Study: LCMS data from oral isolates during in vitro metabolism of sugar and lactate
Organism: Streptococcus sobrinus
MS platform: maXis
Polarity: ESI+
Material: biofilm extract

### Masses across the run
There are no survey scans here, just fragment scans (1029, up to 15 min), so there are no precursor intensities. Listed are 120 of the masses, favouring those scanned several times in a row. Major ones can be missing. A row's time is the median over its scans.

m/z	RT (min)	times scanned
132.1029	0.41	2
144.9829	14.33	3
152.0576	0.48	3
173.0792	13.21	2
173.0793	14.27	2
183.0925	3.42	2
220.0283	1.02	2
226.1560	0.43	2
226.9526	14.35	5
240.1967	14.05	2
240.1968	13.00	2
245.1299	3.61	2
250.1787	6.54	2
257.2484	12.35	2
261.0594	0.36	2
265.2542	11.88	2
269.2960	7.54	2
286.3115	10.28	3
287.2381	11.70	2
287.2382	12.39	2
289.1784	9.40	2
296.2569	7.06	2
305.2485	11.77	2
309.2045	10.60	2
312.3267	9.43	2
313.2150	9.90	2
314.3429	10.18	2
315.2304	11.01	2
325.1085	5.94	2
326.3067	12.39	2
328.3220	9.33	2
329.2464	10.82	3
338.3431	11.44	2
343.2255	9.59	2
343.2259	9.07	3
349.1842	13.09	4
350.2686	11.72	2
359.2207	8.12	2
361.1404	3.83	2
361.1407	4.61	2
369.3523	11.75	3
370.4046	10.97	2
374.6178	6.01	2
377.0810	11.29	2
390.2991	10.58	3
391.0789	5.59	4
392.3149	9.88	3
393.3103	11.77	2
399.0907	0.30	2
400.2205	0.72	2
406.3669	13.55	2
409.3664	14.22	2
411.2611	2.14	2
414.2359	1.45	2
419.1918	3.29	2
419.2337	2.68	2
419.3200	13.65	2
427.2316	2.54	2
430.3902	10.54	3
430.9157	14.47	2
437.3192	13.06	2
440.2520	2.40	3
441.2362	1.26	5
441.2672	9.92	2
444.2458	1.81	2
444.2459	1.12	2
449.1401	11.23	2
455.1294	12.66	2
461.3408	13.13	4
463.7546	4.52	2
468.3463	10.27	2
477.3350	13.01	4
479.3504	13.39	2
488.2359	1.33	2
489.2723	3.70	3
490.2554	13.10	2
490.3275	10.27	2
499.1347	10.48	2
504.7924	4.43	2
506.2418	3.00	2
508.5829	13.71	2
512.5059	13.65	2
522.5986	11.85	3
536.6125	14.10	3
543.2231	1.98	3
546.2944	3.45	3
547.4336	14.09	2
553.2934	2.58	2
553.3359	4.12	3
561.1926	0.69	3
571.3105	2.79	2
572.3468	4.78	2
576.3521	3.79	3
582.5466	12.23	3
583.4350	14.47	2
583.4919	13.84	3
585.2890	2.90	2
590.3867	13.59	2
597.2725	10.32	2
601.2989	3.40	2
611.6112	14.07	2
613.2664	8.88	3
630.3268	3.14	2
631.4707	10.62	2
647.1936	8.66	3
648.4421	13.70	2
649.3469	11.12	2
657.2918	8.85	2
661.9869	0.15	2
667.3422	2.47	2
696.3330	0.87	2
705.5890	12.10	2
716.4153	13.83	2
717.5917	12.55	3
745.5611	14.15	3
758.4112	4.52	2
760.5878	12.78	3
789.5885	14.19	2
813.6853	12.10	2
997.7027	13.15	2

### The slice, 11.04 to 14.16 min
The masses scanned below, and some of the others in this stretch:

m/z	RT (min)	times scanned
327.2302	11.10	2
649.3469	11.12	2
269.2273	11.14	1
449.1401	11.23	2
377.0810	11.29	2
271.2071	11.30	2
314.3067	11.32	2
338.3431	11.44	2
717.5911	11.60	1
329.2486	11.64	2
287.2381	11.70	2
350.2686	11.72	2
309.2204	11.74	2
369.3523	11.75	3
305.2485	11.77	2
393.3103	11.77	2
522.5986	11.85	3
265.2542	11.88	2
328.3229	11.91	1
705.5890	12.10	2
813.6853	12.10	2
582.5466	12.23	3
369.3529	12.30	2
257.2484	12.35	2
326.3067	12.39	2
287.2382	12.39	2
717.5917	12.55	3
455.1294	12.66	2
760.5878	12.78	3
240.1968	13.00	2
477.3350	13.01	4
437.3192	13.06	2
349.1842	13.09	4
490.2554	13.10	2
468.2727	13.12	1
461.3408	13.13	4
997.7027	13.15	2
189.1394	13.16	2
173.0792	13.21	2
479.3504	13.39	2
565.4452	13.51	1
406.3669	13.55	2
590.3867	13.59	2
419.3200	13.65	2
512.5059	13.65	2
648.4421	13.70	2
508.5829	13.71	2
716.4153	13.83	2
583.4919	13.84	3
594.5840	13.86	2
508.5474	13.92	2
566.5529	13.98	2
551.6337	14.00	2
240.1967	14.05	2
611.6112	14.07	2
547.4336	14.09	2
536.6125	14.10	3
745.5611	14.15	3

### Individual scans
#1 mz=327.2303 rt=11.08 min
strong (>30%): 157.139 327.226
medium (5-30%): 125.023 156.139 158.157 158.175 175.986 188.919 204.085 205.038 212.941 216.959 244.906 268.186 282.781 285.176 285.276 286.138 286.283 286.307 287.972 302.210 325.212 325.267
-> Tentative composition C20H32NaO2+. Another ion of the same compound would help confirm this. Much of the strong signal is not assigned to this ion.

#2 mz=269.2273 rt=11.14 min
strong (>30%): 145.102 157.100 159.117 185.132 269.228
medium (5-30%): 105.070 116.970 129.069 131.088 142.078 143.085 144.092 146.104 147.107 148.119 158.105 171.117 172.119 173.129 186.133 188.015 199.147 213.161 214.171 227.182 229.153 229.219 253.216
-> Composition C20H29+; not identified further. (p = 1.00).
Fragment ions: 213.161 = C16H21+ loss of C4H8; 199.147 = C15H19+ loss of C5H10; 185.132 = C14H17+ loss of C6H12; 171.117 = C13H15+ loss of C7H14; 159.117 = C12H15+; 157.100 = C12H13+; 145.102 = C11H13+; 143.085 = C11H11+; 129.069 = C10H9+; 105.070 = C8H9+

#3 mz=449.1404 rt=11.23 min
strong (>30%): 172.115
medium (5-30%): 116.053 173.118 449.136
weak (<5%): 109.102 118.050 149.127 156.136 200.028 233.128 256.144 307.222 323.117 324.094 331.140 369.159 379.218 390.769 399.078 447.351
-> Ranked ion formulas (unconfirmed): C21H25N2O7S+ 0.12.

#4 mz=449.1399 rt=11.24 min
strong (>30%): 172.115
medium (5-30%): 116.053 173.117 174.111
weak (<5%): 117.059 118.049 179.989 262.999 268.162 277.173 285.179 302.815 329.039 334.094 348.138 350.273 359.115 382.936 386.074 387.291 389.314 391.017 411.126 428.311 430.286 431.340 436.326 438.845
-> Ranked ion formulas (unconfirmed): C21H25N2O7S+ 0.13.

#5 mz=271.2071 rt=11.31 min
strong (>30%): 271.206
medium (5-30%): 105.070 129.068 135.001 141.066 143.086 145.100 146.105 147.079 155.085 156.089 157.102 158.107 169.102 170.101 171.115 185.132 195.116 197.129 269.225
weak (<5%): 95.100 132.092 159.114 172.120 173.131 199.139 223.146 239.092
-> Tentative composition C19H27O+. (p = 0.56).
Fragment ions: 271.206 = C19H27O+ precursor; 223.146 = C17H19+; 185.132 = C14H17+ loss of C5H10O; 173.131 = C13H17+ loss of C6H10O; 171.115 = C13H15+; 169.102 = C13H13+; 157.102 = C12H13+; 155.085 = C12H11+; 147.079 = C10H11O+; 145.100 = C11H13+; 143.086 = C11H11+; 129.068 = C10H9+; 105.070 = C8H9+

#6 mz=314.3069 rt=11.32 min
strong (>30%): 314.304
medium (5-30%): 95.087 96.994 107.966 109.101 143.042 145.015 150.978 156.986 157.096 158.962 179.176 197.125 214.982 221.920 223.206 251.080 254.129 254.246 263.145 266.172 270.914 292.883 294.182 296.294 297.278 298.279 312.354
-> Composition C19H40NO2+; not identified further.

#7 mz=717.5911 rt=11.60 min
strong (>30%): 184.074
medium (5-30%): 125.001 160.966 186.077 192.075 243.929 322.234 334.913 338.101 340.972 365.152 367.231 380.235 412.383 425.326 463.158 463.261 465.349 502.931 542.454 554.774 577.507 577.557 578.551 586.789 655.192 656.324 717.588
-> Level 3: SM 35:1;O2 | C40H81N2O6P | [M+H]+. Sum composition; the individual chains are not resolved.
Fragment ions: 717.588 = C40H82N2O6P+ precursor; 578.551 = C37H72NO3+; 465.349 = C23H50N2O5P+; 125.001 = C2H6O4P+

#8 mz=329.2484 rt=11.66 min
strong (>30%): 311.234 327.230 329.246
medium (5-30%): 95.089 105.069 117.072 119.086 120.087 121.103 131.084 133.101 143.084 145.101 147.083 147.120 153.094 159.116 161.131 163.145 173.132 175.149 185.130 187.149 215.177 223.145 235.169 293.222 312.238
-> Composition C22H33O2+; not identified further. (p = 0.98).
Fragment ions: 329.246 = C22H33O2+ precursor; 311.234 = C22H31O+ loss of H2O; 293.222 = C22H29+ loss of 2 H2O; 235.169 = C15H23O2+ loss of C7H10; 215.177 = C16H23+; 187.149 = C14H19+; 185.130 = C14H17+; 175.149 = C13H19+; 173.132 = C13H17+; 161.131 = C12H17+; 159.116 = C12H15+; 145.101 = C11H13+; 143.084 = C11H11+; 133.101 = C10H13+; 131.084 = C10H11+; 119.086 = C9H11+; 105.069 = C8H9+

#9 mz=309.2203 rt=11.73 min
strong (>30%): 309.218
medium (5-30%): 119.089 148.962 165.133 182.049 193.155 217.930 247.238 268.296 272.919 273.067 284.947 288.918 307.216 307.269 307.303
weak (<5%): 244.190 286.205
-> Tentative composition C20H30NaO+. Another ion of the same compound would help confirm this.

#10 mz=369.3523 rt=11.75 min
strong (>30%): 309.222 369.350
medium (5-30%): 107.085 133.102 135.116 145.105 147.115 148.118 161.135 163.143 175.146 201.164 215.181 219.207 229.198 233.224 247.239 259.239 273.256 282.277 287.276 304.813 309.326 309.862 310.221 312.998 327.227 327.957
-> Tentative composition C27H45+.

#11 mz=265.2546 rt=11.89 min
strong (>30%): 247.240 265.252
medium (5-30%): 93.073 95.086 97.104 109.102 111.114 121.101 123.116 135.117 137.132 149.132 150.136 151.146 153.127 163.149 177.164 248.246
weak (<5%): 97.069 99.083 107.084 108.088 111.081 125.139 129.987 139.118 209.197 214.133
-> Composition C18H33O+; not identified further. (p = 1.00).
Fragment ions: 265.252 = C18H33O+ precursor; 247.240 = C18H31+ loss of H2O; 177.164 = C13H21+ loss of C5H12O; 163.149 = C12H19+; 153.127 = C10H17O+; 151.146 = C11H19+; 149.132 = C11H17+; 137.132 = C10H17+; 135.117 = C10H15+; 123.116 = C9H15+; 121.101 = C9H13+; 111.081 = C7H11O+; 109.102 = C8H13+; 107.084 = C8H11+; 95.086 = C7H11+

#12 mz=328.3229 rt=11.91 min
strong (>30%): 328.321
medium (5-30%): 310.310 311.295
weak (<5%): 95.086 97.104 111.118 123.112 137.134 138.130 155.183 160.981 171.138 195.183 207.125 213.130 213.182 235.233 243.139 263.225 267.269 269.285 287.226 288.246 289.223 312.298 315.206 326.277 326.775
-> Composition C20H42NO2+; not identified further. (p = 1.00).
Fragment ions: 328.321 = C20H42NO2+ precursor; 311.295 = C20H39O2+ loss of NH3; 310.310 = C20H40NO+ loss of H2O; 269.285 = C18H37O+ loss of C2H5NO; 267.269 = C18H35O+ loss of C2H7NO; 213.182 = C13H25O2+; 171.138 = C10H19O2+; 137.134 = C10H17+; 111.118 = C8H15+; 95.086 = C7H11+

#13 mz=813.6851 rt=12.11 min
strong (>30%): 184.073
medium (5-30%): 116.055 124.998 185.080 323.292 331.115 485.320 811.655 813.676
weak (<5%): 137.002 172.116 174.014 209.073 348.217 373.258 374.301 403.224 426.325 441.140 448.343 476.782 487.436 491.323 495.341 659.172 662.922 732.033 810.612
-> sphingomyelin; SM 42:2;O2; C47H93N2O6P; [M+H]+. Only the total of carbons and double bonds is known.
Fragment ions: 813.676 = C47H94N2O6P+ precursor; 323.292 = C21H39O2+; 184.073 = C5H15NO4P+; 174.014 = C2H9NO6P+; 124.998 = C4HN2O3+

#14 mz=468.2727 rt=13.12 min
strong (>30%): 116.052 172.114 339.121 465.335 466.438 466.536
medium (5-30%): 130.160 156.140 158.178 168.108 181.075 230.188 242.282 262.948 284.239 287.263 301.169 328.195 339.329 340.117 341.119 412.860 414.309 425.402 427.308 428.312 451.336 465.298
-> By mass alone: 156.140 C9H18NO+, 130.160 C8H20N+.

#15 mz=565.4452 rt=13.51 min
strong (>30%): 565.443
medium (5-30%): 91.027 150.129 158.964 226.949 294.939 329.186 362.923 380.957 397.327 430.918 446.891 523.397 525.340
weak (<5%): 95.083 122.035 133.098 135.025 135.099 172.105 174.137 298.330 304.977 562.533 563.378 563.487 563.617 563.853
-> Losses from the precursor: C3H6 to 523.397. By mass alone: 150.129 C10H16N+.

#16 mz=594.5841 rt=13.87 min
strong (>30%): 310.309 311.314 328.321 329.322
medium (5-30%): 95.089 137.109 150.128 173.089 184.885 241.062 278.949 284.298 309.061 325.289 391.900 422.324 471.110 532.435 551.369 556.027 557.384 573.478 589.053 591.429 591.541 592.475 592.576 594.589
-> Tentative composition C38H76NO3+.

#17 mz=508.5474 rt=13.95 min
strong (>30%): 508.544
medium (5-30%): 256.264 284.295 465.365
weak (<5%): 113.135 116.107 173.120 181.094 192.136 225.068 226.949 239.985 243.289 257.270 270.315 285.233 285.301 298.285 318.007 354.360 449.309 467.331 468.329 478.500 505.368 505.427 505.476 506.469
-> Tentative composition C34H70NO+.

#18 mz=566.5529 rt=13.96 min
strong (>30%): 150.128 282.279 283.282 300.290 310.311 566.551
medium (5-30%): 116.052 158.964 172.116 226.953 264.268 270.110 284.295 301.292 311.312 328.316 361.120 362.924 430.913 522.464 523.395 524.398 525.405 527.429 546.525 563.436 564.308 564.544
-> Tentative composition C36H72NO3+.

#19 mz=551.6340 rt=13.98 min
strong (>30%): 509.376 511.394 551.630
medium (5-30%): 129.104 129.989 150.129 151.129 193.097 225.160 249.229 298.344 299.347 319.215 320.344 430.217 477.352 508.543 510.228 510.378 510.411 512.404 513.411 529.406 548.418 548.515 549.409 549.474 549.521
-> By mass alone: 150.129 C10H16N+, 129.104 C6H13N2O+.

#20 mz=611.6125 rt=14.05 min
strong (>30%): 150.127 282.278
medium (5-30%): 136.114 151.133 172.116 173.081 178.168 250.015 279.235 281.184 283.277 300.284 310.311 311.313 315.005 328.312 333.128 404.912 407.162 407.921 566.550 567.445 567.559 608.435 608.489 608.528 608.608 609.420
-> Losses from the precursor: C2H7N to 566.550. Ranked ion formulas (unconfirmed): C38H79N2O3+ 0.29.

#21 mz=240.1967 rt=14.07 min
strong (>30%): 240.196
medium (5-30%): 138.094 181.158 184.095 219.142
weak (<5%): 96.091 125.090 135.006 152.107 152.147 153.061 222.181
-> Tentative composition C14H26NO2+. This scan alone may not settle the call.

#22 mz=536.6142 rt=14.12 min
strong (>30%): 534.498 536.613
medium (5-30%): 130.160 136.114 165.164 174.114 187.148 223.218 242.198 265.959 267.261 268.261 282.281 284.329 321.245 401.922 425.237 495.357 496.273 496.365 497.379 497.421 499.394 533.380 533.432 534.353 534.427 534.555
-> By mass alone: 165.164 C12H21+, 130.160 C8H20N+.

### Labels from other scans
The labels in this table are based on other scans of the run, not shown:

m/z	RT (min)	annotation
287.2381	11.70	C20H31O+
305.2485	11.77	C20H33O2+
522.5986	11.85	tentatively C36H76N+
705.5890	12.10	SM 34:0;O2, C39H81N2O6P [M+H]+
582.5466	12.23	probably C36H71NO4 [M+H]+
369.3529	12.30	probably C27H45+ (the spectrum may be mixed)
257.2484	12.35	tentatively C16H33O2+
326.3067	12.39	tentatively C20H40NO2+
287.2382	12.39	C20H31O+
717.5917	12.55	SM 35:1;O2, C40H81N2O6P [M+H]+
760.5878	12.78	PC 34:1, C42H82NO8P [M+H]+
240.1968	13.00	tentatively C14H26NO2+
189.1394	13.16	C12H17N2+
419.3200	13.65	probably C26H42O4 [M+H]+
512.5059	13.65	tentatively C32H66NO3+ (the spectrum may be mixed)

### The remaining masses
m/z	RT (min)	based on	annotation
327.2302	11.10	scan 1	tentatively C20H32NaO2+ (the spectrum may be mixed)
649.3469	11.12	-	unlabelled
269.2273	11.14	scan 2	C20H29+
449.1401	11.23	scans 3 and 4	unlabelled
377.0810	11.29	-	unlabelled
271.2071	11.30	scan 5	tentatively C19H27O+
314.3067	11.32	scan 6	probably C19H40NO2+
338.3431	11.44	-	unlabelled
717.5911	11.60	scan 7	SM 35:1;O2, C40H81N2O6P [M+H]+
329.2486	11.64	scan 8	C22H33O2+
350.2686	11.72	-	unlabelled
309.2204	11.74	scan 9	tentatively C20H30NaO+
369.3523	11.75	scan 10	tentatively C27H45+
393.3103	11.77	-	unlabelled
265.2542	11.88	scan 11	C18H33O+
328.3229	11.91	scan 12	C20H42NO2+
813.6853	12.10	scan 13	SM 42:2;O2, C47H93N2O6P [M+H]+
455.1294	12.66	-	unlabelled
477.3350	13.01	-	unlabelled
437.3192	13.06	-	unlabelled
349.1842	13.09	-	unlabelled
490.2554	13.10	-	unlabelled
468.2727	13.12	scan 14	unlabelled
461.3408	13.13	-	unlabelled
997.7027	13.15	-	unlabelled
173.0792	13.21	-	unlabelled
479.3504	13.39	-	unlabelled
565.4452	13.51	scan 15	unlabelled
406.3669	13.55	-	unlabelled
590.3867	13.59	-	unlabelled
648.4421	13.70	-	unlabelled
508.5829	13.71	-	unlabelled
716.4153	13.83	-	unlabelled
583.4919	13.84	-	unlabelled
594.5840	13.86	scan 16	tentatively C38H76NO3+
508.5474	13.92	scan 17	tentatively C34H70NO+
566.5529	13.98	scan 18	tentatively C36H72NO3+
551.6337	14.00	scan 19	unlabelled
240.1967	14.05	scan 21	tentatively C14H26NO2+
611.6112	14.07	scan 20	unlabelled
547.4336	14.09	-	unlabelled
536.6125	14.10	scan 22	unlabelled
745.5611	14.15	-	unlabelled